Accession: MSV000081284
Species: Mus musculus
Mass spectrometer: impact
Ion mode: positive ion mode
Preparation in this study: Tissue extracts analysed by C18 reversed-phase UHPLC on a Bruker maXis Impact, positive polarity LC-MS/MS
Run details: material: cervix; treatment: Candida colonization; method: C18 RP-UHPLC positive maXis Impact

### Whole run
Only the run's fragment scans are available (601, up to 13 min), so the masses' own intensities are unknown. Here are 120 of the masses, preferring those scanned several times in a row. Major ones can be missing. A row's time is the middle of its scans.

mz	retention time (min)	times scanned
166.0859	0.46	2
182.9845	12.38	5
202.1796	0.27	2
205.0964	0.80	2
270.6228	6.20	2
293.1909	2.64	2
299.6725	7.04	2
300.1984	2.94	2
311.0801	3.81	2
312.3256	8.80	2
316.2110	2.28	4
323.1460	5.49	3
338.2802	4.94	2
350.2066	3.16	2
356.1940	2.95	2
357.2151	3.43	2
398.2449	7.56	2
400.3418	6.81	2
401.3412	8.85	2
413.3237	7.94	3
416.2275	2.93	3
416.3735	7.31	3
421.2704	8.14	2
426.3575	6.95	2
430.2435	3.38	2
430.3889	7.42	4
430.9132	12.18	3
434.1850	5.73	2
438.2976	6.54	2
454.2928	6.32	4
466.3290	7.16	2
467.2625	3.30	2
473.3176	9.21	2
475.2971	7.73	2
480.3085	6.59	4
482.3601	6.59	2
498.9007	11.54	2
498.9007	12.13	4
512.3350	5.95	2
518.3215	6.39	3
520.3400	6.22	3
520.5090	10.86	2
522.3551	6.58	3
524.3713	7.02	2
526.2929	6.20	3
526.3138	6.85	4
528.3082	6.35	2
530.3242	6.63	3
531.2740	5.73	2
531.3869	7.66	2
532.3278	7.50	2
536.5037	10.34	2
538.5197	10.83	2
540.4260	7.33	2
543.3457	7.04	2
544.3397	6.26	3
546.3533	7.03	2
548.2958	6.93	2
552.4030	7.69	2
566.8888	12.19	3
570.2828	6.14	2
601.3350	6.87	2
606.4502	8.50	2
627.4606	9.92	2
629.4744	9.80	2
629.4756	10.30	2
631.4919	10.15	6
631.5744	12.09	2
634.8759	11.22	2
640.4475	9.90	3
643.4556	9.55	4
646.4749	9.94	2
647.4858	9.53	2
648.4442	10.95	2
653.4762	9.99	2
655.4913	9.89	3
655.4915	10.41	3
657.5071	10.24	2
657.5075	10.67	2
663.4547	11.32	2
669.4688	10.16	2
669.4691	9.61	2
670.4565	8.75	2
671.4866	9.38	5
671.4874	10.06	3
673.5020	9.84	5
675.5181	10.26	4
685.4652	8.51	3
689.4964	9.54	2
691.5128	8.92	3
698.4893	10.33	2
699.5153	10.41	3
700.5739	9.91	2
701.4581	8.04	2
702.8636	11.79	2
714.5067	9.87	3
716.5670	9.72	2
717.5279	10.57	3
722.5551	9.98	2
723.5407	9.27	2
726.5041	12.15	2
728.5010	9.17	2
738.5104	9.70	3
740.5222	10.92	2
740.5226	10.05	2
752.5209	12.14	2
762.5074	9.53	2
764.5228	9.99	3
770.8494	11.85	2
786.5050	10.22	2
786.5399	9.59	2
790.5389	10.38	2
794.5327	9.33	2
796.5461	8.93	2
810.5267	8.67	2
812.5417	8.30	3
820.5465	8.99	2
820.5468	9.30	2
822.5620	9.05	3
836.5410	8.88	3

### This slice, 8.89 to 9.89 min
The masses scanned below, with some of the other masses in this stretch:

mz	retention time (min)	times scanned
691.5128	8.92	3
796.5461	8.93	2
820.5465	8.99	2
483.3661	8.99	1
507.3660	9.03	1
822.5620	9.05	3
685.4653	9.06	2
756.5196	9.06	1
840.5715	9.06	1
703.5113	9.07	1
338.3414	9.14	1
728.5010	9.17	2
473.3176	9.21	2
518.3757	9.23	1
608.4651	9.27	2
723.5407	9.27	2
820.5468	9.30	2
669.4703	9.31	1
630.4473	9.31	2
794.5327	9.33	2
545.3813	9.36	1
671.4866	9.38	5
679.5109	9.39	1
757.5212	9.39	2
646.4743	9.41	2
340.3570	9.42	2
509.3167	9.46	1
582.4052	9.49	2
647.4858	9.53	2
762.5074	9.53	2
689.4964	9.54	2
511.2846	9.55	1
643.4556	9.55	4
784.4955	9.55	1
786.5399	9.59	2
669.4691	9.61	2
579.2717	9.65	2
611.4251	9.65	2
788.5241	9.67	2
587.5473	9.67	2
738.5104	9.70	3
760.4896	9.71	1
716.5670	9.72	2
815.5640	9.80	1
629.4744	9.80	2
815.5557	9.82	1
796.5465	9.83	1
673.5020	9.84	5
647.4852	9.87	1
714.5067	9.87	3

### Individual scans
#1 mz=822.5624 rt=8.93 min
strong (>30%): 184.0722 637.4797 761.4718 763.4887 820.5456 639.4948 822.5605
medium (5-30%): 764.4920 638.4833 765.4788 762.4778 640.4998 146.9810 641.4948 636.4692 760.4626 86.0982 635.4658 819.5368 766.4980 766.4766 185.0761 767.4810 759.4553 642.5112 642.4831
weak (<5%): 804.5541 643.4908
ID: Tentatively the lipid PC 38:6;O (C46H80NO9P, [M+H]+).
Annotated peaks:
- m/z 635.4658 C34H68O8P+
- m/z 639.4948 C34H72O8P+
- m/z 641.4948 C44H65O3+
- m/z 642.5112 C40H68NO5+
- m/z 763.4887 C43H72O9P+
- m/z 804.5541 C46H79NO8P+
- m/z 822.5605 C46H81NO9P+ precursor

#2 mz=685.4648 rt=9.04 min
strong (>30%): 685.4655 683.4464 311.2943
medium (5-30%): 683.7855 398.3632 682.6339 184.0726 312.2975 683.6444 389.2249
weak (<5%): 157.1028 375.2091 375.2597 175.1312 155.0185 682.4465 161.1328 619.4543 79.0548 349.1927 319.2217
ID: By mass alone: 161.1328 C12H17+, 79.0548 C6H7+.

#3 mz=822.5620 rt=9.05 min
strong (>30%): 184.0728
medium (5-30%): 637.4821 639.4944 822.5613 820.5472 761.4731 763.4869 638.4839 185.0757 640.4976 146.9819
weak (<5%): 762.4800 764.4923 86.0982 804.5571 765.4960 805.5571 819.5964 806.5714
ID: Tentatively the lipid PC 38:6;O (C46H80NO9P, [M+H]+).
Annotated peaks:
- m/z 639.4944 C34H72O8P+
- m/z 763.4869 C43H72O9P+
- m/z 822.5613 C46H81NO9P+ precursor

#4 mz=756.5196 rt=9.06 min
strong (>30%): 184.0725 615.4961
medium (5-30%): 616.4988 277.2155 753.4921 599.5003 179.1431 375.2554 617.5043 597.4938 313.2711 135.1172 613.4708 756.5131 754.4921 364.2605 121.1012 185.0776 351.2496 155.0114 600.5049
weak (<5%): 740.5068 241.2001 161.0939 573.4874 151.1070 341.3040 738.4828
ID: By mass alone: 135.1172 C10H15+, 121.1012 C9H13+.

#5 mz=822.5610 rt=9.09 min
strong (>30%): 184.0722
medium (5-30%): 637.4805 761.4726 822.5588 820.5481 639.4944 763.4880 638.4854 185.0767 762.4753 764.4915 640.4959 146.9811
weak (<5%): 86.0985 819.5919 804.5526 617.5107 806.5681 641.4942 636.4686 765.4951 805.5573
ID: Ion formula probably C46H81NO9P+.
Annotated peaks:
- m/z 639.4944 C34H72O8P+
- m/z 763.4880 C43H72O9P+
- m/z 822.5588 C46H81NO9P+ precursor

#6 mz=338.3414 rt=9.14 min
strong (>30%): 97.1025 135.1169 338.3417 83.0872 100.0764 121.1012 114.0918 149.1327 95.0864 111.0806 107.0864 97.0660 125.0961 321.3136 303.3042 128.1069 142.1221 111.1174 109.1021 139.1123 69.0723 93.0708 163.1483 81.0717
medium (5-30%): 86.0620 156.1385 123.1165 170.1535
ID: Ion formula C22H44NO+; adduct and structure open. Likely class: Fatty Acyls.
Annotated peaks:
- m/z 93.0708 C7H9+
- m/z 95.0864 C7H11+
- m/z 100.0764 C5H10NO+
- m/z 107.0864 C8H11+
- m/z 109.1021 C8H13+
- m/z 111.0806 C7H11O+
- m/z 111.1174 C8H15+
- m/z 114.0918 C6H12NO+
- m/z 121.1012 C9H13+
- m/z 123.1165 C9H15+
- m/z 125.0961 C8H13O+
- m/z 128.1069 C7H14NO+
- m/z 135.1169 C10H15+
- m/z 139.1123 C9H15O+
- m/z 142.1221 C8H16NO+
- m/z 149.1327 C11H17+
- m/z 156.1385 C9H18NO+
- m/z 163.1483 C12H19+
- m/z 170.1535 C10H20NO+
- m/z 303.3042 C22H39+
- m/z 321.3136 C22H41O+
- m/z 338.3417 C22H44NO+ precursor

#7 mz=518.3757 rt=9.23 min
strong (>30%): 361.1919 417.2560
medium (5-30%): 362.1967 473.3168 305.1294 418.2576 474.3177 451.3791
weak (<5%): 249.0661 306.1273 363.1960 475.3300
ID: Neutral losses: C2H7N to 473.3168. Tentative formulas, best first: C31H53NO3P+, score 0.14.

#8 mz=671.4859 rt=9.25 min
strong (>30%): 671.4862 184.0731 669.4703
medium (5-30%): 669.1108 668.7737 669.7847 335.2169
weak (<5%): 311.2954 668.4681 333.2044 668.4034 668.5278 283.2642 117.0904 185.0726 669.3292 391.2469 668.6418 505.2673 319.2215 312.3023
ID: Tentative formulas, best first: C41H67O7+, score 0.22.

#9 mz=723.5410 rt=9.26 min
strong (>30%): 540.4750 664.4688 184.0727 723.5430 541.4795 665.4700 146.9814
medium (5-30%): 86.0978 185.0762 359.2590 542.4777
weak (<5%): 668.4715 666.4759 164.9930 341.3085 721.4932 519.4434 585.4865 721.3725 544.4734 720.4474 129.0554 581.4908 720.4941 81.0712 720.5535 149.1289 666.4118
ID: Ion C39H77N2NaO6P+, likely [M+Na]+ of C39H77N2O6P; structure open. Likely class: Sphingolipids. A better scan would help confirm this.
Annotated peaks:
- m/z 146.9814 C2H5NaO4P+
- m/z 664.4688 C36H68NNaO6P+
- m/z 723.5430 C39H77N2NaO6P+ precursor

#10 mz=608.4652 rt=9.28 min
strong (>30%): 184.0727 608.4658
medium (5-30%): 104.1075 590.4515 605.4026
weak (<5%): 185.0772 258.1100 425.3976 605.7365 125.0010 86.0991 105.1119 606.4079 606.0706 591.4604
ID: LPC 24:0, C32H66NO7P, [M+H]+; lysophosphatidylcholine by its class-specific fragments. Branching and the place of the chain on the backbone are not determined.
Annotated peaks:
- m/z 104.1075 C5H14NO+
- m/z 258.1100 C8H21NO6P+
- m/z 425.3976 C27H53O3+
- m/z 590.4515 C32H65NO6P+
- m/z 608.4658 C32H67NO7P+ precursor

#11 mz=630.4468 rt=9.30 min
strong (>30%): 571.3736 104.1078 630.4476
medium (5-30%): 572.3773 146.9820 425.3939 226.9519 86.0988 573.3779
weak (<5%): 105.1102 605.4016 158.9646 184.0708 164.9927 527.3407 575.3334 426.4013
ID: Comes out with scan 10, and the two masses fit one molecule, C32H66NO7P, as [M+H]+ there and [M+Na]+ here. Probably LPC 24:0, C32H66NO7P, as [M+Na]+. Another ion of the same compound would help confirm this.
Annotated peaks:
- m/z 104.1078 C5H14NO+
- m/z 146.9820 C2H5NaO4P+
- m/z 571.3736 C29H57NaO7P+
- m/z 630.4476 C32H66NNaO7P+ precursor

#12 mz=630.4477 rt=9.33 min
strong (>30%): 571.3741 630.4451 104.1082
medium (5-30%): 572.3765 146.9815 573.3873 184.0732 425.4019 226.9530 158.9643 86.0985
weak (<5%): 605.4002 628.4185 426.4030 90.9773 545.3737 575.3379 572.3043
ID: Comes out with scan 10, and the two masses fit one molecule, C32H66NO7P, as [M+H]+ there and [M+Na]+ here. Tentatively the lipid LPC 24:0 (C32H66NO7P, [M+Na]+). A better scan would help confirm this.
Annotated peaks:
- m/z 146.9815 C2H5NaO4P+
- m/z 571.3741 C29H57NaO7P+
- m/z 573.3873 C29H59NaO7P+
- m/z 630.4451 C32H66NNaO7P+ precursor

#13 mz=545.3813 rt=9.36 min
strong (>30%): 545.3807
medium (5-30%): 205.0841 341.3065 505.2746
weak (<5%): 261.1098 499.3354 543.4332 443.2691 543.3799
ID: Ion formula probably C31H54NaO6+.
Annotated peaks:
- m/z 205.0841 C10H14NaO3+
- m/z 261.1098 C13H18NaO4+
- m/z 341.3065 C21H41O3+
- m/z 545.3807 C31H54NaO6+ precursor

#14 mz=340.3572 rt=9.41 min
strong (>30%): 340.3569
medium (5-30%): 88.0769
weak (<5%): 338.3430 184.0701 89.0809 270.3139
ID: Ion formula C22H46NO+; adduct and structure open. A better scan would help confirm this.

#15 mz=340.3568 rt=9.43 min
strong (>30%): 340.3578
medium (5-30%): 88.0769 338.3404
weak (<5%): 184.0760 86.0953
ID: Ion formula C22H46NO+; adduct and structure open. A better scan would help confirm this.

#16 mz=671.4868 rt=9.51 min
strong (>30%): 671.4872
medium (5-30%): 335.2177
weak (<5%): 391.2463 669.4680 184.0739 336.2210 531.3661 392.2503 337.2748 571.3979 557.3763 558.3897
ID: Ion formula probably C39H68NaO7+.
Annotated peaks:
- m/z 335.2177 C18H32NaO4+
- m/z 337.2748 C21H37O3+
- m/z 571.3979 C33H56NaO6+
- m/z 671.4872 C39H68NaO7+ precursor

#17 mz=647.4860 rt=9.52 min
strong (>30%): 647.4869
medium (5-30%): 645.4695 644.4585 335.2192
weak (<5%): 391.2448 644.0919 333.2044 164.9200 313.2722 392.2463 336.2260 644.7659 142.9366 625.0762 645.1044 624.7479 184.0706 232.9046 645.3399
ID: Ion formula probably C37H68NaO7+.

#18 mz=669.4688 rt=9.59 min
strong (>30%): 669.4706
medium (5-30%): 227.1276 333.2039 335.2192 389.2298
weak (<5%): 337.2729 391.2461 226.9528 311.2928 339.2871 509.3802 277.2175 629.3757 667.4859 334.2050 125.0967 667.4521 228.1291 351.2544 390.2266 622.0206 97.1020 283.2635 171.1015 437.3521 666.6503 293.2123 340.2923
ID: By mass alone: 125.0967 C8H13O+, 97.1020 C7H13+.

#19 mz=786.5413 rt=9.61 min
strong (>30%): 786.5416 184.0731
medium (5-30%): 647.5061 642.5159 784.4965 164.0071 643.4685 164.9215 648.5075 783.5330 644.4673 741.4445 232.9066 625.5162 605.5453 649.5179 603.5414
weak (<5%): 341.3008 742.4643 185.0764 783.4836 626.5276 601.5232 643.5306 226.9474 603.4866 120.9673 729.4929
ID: Ion formula probably C46H77NO7P+. Another ion of the same compound would help confirm this.
Annotated peaks:
- m/z 643.4685 C36H68O7P+
- m/z 644.4673 C35H67NO7P+
- m/z 647.5061 C43H67O4+
- m/z 786.5416 C46H77NO7P+ precursor

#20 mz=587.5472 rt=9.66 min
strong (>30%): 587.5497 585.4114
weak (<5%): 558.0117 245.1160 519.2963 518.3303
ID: Likely inorganic or metal-containing ion. A better scan would help confirm this.

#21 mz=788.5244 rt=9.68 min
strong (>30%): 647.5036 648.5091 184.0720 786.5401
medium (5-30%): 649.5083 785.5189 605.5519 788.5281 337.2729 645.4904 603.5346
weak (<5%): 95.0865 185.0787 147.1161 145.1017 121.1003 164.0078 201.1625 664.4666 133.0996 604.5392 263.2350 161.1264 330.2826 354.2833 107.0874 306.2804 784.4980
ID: Ion formula probably C45H75NO8P+. Likely class: Glycerophospholipids.
Annotated peaks:
- m/z 95.0865 C7H11+
- m/z 121.1003 C9H13+
- m/z 145.1017 C11H13+
- m/z 147.1161 C11H15+
- m/z 337.2729 C21H37O3+
- m/z 603.5346 C39H71O4+
- m/z 645.4904 C43H65O4+
- m/z 647.5036 C43H67O4+
- m/z 788.5281 C45H75NO8P+ precursor

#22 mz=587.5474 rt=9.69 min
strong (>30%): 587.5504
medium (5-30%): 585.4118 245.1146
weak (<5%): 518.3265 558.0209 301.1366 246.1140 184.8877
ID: Likely inorganic or metal-containing ion. A better scan would help confirm this.

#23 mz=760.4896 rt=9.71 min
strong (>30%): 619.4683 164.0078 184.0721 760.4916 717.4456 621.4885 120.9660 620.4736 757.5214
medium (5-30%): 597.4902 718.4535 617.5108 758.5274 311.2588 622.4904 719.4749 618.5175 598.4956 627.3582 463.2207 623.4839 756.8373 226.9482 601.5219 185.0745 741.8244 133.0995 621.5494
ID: Ion formula C41H72NNaO8P+; adduct and structure open. Likely class: Glycerophospholipids.
Annotated peaks:
- m/z 164.0078 C2H8NNaO4P+
- m/z 311.2588 C19H35O3+
- m/z 463.2207 C23H37NaO6P+
- m/z 597.4902 C39H65O4+
- m/z 601.5219 C39H69O4+
- m/z 717.4456 C39H67NaO8P+
- m/z 718.4535 C39H68NaO8P+•
- m/z 760.4916 C41H72NNaO8P+ precursor

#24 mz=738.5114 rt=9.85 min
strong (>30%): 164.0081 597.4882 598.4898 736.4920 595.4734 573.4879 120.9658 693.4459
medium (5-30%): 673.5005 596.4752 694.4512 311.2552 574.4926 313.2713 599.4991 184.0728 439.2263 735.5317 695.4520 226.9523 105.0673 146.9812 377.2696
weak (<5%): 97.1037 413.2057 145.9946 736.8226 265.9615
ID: Ion formula C41H73NO8P+; adduct and structure open.

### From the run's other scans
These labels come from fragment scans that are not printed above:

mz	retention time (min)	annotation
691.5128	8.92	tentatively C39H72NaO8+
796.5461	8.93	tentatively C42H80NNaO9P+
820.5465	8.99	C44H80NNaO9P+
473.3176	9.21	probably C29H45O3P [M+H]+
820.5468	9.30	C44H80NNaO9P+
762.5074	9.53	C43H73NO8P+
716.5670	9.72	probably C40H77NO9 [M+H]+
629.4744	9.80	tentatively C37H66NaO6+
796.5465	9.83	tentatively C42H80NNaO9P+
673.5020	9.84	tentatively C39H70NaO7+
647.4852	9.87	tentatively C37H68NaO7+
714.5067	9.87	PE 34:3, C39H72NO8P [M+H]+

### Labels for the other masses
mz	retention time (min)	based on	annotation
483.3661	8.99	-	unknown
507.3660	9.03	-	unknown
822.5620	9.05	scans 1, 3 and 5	tentatively PC 38:6;O, C46H80NO9P [M+H]+
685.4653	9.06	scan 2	unknown
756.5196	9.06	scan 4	unknown
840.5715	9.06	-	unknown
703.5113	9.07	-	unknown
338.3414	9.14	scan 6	C22H44NO+
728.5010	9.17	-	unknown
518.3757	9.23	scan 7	unknown
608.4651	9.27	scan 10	LPC 24:0, C32H66NO7P [M+H]+
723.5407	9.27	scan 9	probably C39H77N2O6P [M+Na]+
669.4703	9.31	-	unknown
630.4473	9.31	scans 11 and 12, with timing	probably [M+Na]+ of the molecule that gives 608.4651 (LPC 24:0)
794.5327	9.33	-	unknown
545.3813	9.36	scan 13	tentatively C31H54NaO6+
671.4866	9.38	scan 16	tentatively C39H68NaO7+
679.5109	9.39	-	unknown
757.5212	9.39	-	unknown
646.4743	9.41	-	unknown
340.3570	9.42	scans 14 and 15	probably C22H46NO+
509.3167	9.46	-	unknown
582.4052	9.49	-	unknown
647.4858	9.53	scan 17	tentatively C37H68NaO7+
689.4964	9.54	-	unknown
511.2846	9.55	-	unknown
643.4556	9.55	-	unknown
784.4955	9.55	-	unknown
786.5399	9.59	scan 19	tentatively C46H77NO7P+
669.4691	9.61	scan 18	unknown
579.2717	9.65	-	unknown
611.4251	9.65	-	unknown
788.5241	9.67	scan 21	tentatively C45H75NO8P+
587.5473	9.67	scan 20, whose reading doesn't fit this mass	unknown
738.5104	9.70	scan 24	probably C41H73NO8P+
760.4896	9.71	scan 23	C41H72NNaO8P+
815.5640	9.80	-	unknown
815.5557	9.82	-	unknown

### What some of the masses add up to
- At 9.27 min, 2 masses probably come from one molecule, LPC 24:0 (C32H66NO7P): 608.4651 [M+H]+ and 630.4473 [M+Na]+.